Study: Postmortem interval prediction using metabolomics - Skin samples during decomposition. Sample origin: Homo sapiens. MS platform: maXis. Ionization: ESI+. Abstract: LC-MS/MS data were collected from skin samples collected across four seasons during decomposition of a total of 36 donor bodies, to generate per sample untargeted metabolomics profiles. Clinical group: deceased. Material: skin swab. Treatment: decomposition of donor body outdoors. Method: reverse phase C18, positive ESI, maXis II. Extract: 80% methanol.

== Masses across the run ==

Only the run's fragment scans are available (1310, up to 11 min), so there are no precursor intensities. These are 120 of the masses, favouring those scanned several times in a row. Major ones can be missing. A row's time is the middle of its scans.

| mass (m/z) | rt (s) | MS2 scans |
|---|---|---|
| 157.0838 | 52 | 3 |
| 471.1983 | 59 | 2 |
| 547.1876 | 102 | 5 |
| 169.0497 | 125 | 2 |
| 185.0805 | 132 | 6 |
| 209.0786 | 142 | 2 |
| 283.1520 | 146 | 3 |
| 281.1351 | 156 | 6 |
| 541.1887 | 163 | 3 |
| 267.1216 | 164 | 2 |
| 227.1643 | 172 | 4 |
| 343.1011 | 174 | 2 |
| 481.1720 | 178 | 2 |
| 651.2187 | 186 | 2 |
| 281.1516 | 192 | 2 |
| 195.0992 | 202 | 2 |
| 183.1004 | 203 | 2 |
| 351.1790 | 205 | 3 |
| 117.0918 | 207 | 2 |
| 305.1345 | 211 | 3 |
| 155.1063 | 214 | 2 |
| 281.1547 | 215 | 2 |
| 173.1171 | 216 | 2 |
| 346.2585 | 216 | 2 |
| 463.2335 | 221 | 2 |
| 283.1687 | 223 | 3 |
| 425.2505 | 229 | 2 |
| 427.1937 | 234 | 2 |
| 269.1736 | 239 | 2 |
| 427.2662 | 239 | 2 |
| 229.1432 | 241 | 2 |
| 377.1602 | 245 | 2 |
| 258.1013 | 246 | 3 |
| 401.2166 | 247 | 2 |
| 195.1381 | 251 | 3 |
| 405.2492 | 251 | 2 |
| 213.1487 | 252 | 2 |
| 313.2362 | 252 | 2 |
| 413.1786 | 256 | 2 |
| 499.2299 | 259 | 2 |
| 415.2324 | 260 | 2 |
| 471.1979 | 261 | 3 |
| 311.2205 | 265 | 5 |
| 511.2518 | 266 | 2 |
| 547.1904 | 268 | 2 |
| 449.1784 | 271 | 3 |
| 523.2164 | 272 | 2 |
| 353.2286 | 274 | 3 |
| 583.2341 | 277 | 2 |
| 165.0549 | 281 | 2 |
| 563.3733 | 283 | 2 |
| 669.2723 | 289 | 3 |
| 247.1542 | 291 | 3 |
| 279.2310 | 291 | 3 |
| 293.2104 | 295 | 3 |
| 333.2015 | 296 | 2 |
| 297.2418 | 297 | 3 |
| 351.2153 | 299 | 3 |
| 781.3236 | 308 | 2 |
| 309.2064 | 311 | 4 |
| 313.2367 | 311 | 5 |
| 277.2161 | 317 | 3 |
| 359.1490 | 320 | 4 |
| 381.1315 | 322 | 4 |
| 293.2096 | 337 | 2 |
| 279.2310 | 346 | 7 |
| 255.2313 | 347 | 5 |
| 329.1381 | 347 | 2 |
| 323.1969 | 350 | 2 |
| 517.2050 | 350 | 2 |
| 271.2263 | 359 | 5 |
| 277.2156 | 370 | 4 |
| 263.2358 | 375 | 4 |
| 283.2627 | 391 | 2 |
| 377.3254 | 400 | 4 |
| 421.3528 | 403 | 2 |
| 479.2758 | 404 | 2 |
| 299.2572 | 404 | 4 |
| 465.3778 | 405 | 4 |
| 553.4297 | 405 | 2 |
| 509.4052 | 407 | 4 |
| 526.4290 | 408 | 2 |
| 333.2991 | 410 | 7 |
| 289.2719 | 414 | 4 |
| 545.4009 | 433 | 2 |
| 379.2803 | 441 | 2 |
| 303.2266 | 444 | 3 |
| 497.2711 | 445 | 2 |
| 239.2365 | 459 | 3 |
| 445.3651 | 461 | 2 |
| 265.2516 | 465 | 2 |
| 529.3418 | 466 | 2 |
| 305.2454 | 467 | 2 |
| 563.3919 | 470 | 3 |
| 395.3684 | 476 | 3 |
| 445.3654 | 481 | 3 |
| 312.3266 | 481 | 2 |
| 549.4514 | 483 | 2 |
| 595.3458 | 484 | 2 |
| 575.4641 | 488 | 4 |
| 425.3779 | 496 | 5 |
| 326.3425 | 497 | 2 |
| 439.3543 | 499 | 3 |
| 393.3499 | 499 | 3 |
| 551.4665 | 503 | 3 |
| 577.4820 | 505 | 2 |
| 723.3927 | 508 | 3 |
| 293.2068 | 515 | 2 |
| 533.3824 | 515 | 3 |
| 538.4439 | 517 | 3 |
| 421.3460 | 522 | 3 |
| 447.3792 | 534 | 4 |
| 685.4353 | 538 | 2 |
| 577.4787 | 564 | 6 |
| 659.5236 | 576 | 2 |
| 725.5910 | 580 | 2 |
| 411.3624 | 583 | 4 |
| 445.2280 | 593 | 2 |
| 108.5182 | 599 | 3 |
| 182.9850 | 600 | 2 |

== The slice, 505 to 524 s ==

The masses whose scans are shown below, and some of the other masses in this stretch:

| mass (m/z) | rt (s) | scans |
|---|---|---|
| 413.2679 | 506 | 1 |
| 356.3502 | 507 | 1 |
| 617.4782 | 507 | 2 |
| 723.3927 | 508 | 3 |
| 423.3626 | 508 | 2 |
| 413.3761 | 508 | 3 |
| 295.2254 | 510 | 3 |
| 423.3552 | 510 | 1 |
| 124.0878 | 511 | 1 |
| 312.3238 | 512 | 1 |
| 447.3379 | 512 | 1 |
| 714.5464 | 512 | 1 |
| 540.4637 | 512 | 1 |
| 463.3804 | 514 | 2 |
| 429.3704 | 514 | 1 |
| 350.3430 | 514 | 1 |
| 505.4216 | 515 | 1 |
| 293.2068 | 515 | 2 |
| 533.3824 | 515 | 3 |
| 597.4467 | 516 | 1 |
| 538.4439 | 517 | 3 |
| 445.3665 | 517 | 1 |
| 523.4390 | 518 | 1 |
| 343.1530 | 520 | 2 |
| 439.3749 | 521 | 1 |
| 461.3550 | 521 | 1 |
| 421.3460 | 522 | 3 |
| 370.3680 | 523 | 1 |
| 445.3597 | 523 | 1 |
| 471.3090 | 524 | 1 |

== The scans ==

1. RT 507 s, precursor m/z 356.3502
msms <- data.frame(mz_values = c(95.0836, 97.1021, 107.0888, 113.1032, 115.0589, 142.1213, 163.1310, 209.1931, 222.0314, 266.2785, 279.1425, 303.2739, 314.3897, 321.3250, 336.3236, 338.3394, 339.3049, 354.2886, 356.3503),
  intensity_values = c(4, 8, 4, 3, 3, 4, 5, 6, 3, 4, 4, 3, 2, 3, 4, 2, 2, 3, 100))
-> Ion formula probably C22H46NO2+.

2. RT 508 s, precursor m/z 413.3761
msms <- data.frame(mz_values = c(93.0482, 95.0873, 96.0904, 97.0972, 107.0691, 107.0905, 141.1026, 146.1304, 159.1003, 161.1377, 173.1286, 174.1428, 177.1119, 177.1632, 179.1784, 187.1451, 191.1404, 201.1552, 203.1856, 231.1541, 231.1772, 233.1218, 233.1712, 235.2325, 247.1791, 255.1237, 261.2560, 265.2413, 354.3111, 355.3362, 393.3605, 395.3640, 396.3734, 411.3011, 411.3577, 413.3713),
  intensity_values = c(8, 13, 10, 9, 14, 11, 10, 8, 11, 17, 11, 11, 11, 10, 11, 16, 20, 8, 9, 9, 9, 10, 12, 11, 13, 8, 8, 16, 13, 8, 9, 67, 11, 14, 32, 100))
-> Neutral losses: H2O to 395.3640. Candidate ion formulas, none certain: C24H49N2O3+, score 0.61. If right, neutral C24H48N2O3, [M+H]+. If C24H49N2O3+: fragments: 395.3640 C24H47N2O2+, 261.2560 C14H33N2O2+, 191.1404 C8H19N2O3+, 187.1451 C9H19N2O2+, 179.1784 C13H23+, 177.1632 C13H21+, 173.1286 C8H17N2O2+, 159.1003 C8H15O3+, 141.1026 C7H13N2O+, 107.0691 C4H11O3+, 95.0873 C7H11+. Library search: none.

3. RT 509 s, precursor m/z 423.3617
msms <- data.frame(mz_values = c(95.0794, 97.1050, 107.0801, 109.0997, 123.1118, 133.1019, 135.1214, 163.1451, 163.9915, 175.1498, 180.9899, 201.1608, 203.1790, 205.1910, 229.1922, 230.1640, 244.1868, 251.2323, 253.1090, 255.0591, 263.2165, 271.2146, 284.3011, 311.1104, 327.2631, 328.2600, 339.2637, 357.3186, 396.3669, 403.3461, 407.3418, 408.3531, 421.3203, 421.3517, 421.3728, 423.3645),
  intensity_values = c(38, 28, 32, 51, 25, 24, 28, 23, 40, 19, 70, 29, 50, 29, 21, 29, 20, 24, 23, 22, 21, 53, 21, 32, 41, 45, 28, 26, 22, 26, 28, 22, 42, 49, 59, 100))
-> Ion formula probably C30H47O+. This scan alone may not settle the call. Much of the strong signal is not assigned to this ion.

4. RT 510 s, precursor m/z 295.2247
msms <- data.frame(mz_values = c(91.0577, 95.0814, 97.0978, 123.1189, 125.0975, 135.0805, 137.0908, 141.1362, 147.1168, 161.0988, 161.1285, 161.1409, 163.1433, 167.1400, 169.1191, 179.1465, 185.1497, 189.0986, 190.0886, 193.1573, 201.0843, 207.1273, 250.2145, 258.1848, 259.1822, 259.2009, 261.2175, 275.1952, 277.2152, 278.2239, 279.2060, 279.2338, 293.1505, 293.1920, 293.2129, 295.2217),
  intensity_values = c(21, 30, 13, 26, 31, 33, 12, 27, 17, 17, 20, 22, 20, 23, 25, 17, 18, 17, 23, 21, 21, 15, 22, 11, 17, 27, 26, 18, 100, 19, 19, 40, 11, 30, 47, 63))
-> Neutral losses: H2O to 277.2152. Candidate ion formulas, none certain: C18H31O3+, score 0.80. If C18H31O3+: peaks explained: 277.2152 C18H29O2+, 193.1573 C13H21O+, 147.1168 C11H15+, 135.0805 C9H11O+, 125.0975 C8H13O+. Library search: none.

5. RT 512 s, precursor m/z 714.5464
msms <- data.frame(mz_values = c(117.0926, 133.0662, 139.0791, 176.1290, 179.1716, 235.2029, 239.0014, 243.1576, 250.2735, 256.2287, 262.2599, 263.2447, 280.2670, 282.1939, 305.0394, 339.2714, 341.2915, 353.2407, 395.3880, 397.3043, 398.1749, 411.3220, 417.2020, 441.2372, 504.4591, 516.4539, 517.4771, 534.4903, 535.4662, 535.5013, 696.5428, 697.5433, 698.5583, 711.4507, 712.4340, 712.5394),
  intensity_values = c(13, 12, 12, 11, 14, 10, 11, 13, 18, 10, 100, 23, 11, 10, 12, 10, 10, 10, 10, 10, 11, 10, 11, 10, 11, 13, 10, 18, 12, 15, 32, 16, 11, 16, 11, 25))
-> Ion formula probably C40H76NO9+. This scan alone may not settle the call.

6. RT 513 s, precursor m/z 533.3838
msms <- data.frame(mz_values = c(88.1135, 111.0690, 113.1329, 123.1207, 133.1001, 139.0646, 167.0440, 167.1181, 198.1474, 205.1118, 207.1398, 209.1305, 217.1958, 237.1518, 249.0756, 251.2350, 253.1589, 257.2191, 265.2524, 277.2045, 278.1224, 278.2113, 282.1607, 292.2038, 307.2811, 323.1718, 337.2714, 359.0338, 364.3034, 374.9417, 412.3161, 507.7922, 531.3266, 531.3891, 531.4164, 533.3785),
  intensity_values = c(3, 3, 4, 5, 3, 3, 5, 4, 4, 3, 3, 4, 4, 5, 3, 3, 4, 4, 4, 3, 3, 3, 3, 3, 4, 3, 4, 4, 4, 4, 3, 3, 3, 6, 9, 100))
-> By mass alone: 113.1329 C8H17+, 88.1135 C5H14N+. No formula scored well. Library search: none.

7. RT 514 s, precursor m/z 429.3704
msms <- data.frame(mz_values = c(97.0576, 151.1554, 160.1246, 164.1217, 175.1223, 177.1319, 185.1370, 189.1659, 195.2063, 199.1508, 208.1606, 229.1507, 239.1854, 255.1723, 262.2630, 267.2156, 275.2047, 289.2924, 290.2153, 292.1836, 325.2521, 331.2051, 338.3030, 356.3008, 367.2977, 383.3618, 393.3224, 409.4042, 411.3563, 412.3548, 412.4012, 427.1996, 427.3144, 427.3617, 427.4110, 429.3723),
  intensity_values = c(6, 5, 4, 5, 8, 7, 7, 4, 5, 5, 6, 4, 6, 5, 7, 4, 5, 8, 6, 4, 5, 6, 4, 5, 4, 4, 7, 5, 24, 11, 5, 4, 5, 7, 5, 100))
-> Ion formula probably C29H49O2+.

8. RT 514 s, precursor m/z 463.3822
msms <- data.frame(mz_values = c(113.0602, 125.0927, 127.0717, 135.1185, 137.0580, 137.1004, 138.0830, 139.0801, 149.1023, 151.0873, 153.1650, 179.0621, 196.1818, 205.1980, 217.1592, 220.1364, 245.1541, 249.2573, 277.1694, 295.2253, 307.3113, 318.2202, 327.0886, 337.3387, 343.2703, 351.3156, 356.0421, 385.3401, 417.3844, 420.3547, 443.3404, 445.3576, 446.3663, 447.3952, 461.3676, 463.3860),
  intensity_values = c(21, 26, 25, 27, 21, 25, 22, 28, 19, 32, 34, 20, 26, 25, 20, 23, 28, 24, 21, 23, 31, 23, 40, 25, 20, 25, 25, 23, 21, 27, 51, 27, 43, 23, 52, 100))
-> Neutral losses: C6H6 to 385.3401. By mass alone: 153.1650 C11H21+, 135.1185 C10H15+. No formula scored well. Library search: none.

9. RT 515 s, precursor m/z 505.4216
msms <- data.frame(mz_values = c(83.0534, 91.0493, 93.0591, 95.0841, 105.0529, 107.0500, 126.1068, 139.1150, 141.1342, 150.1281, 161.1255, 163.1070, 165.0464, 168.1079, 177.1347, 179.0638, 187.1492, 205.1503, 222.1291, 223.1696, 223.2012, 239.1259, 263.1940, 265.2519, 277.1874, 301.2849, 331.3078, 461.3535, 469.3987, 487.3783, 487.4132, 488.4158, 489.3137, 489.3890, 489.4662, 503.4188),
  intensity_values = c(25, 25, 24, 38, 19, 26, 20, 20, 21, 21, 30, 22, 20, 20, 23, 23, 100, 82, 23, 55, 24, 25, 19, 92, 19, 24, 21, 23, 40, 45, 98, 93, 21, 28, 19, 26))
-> Ion formula probably C32H57O4+. This scan alone may not settle the call. Much of the strong signal is not assigned to this ion.

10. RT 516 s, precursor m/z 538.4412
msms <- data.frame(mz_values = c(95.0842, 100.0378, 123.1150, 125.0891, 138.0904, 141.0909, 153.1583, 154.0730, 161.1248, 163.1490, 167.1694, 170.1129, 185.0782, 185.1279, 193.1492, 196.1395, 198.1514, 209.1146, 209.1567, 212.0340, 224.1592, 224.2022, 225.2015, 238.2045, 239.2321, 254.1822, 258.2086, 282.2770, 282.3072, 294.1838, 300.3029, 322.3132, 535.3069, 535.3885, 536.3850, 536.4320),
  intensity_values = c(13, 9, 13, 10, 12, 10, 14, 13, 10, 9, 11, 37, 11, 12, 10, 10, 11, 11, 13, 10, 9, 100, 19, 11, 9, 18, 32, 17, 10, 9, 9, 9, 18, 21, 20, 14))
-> Ion formula probably C32H60NO5+. This scan alone may not settle the call. Much of the strong signal is not assigned to this ion.

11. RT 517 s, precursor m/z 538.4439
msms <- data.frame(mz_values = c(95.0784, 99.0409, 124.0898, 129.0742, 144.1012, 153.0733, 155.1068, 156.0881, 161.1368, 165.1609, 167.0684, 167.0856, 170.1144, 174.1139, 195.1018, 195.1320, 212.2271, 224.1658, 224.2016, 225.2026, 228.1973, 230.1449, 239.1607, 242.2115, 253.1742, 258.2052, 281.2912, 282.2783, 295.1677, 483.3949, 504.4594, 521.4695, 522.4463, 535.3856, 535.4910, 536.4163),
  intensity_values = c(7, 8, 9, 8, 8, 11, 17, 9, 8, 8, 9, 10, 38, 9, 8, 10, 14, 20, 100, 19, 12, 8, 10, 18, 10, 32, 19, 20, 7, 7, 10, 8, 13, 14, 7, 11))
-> Ion formula probably C32H60NO5+. This scan alone may not settle the call.
Peak assignments: 144.1012 C7H14NO2+; 155.1068 C9H15O2+; 167.0856 C13H11+; 174.1139 C8H16NO3+; 195.1018 C11H15O3+; 224.1658 C13H22NO2+; 224.2016 C14H26NO+; 228.1973 C13H26NO2+; 242.2115 C14H28NO2+; 258.2052 C14H28NO3+; 282.2783 C18H36NO+

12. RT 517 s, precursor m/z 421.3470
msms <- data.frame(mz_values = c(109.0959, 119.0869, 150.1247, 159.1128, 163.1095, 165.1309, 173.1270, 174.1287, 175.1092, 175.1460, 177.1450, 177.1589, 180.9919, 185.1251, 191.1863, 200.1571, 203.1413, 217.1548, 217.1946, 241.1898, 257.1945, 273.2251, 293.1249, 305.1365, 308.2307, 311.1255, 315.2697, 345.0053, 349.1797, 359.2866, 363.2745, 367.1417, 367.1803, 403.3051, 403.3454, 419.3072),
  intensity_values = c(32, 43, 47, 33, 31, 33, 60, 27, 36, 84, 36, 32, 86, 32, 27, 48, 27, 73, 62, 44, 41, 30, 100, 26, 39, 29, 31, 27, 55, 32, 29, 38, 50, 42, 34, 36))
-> Ion formula probably C30H45O+. This scan alone may not settle the call. Much of the strong signal is not assigned to this ion.

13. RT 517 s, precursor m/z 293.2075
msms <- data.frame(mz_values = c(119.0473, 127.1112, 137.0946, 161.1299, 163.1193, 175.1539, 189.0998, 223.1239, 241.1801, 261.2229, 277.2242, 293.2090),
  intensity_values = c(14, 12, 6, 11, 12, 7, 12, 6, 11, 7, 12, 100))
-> Ion formula probably C18H29O3+. This scan alone may not settle the call.

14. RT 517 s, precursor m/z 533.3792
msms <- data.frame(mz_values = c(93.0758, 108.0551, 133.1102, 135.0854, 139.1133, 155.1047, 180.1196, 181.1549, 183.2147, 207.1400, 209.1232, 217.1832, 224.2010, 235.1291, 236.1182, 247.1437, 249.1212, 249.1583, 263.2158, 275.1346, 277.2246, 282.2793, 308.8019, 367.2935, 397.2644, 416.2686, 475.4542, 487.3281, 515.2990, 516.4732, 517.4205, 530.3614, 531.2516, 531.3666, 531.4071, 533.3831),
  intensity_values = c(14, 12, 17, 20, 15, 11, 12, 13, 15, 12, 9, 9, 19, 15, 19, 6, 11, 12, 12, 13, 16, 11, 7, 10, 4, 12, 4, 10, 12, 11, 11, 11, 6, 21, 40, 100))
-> Ion formula probably C30H54NaO6+. This ion alone may not settle the call.

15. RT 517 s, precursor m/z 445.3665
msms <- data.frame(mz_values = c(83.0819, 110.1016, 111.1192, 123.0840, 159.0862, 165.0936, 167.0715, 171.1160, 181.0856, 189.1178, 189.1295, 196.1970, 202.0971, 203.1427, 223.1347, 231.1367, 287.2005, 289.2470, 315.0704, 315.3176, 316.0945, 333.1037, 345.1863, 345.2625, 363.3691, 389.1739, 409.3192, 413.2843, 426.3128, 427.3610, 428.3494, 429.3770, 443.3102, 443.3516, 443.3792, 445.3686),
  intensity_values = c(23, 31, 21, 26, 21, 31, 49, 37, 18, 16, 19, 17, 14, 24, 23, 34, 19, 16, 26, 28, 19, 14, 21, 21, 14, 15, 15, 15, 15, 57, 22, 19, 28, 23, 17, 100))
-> Ion formula probably C29H49O3+.

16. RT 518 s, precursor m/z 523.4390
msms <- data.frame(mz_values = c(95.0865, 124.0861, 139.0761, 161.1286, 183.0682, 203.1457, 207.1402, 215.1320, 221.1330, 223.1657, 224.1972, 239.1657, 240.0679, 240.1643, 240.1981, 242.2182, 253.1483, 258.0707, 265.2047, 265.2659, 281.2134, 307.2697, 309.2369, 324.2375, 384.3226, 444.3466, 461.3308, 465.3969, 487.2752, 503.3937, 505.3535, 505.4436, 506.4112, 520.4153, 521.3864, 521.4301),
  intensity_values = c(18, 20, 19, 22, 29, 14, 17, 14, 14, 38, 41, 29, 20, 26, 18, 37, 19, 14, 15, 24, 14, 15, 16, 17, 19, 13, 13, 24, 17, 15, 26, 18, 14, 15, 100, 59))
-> Neutral losses: NH3 to 506.4112. By mass alone: 95.0865 C7H11+. No formula scored well. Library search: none.

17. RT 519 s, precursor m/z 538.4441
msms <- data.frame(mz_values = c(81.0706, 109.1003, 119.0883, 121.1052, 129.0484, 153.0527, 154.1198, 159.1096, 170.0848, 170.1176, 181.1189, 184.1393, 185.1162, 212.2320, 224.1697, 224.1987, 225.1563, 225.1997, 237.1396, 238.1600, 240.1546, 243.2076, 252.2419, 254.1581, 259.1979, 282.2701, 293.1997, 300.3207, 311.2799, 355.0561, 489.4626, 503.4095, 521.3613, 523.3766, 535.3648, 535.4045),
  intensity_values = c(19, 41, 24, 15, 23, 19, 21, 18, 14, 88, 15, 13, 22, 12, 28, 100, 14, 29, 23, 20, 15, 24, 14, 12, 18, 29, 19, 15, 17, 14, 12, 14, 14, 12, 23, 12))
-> Neutral losses: H2O + NH3 to 503.4095. By mass alone: 81.0706 C6H9+. No formula scored well. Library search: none.

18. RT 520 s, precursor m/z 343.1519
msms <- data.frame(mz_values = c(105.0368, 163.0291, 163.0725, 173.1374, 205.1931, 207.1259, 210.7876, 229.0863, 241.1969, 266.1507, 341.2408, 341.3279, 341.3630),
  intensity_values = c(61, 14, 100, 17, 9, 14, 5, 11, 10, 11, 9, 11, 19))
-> Ion formula probably C20H23O5+. Much of the strong signal is not assigned to this ion.

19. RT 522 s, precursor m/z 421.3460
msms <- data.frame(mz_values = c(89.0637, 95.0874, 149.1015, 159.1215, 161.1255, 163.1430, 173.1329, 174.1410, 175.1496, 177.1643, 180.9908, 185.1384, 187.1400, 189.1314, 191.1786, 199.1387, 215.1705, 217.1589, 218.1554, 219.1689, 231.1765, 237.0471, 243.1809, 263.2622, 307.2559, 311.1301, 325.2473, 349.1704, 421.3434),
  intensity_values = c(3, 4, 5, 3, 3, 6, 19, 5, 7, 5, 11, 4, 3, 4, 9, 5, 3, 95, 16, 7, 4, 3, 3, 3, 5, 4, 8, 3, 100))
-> Ion formula probably C30H45O+.
Peak assignments: 173.1329 C13H17+; 175.1496 C13H19+; 177.1643 C13H21+; 191.1786 C14H23+; 217.1589 C15H21O+; 231.1765 C16H23O+ (C14H22 lost); 421.3434 C30H45O+ (precursor)

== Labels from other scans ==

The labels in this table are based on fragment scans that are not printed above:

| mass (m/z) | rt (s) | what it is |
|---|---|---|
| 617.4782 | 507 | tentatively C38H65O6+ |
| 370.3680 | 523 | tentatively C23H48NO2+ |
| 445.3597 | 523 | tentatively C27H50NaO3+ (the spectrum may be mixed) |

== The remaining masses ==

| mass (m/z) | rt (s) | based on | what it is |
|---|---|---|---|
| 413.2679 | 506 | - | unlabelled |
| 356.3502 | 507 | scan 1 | tentatively C22H46NO2+ |
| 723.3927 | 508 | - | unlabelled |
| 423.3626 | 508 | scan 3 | tentatively C30H47O+ (the spectrum may be mixed) |
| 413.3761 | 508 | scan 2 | unlabelled |
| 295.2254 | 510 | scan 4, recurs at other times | unlabelled (perhaps background, or a peak's tail) |
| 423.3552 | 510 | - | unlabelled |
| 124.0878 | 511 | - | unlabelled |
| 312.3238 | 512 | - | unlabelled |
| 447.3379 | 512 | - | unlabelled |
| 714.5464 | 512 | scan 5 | tentatively C40H76NO9+ |
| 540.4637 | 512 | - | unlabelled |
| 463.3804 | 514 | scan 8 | unlabelled |
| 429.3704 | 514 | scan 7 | tentatively C29H49O2+ |
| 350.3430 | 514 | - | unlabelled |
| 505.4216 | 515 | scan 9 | tentatively C32H57O4+ (the spectrum may be mixed) |
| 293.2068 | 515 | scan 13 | tentatively C18H29O3+ |
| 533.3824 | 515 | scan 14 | tentatively C30H54NaO6+ |
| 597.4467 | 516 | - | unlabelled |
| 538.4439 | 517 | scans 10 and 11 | tentatively C32H60NO5+ (the spectrum may be mixed) |
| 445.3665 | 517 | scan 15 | tentatively C29H49O3+ |
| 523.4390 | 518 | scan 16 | unlabelled |
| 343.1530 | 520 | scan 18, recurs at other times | tentatively C20H23O5+ (the spectrum may be mixed) (perhaps background, or a peak's tail) |
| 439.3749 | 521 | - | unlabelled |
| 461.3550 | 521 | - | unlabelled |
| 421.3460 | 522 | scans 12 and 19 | tentatively C30H45O+ (the spectrum may be mixed) |
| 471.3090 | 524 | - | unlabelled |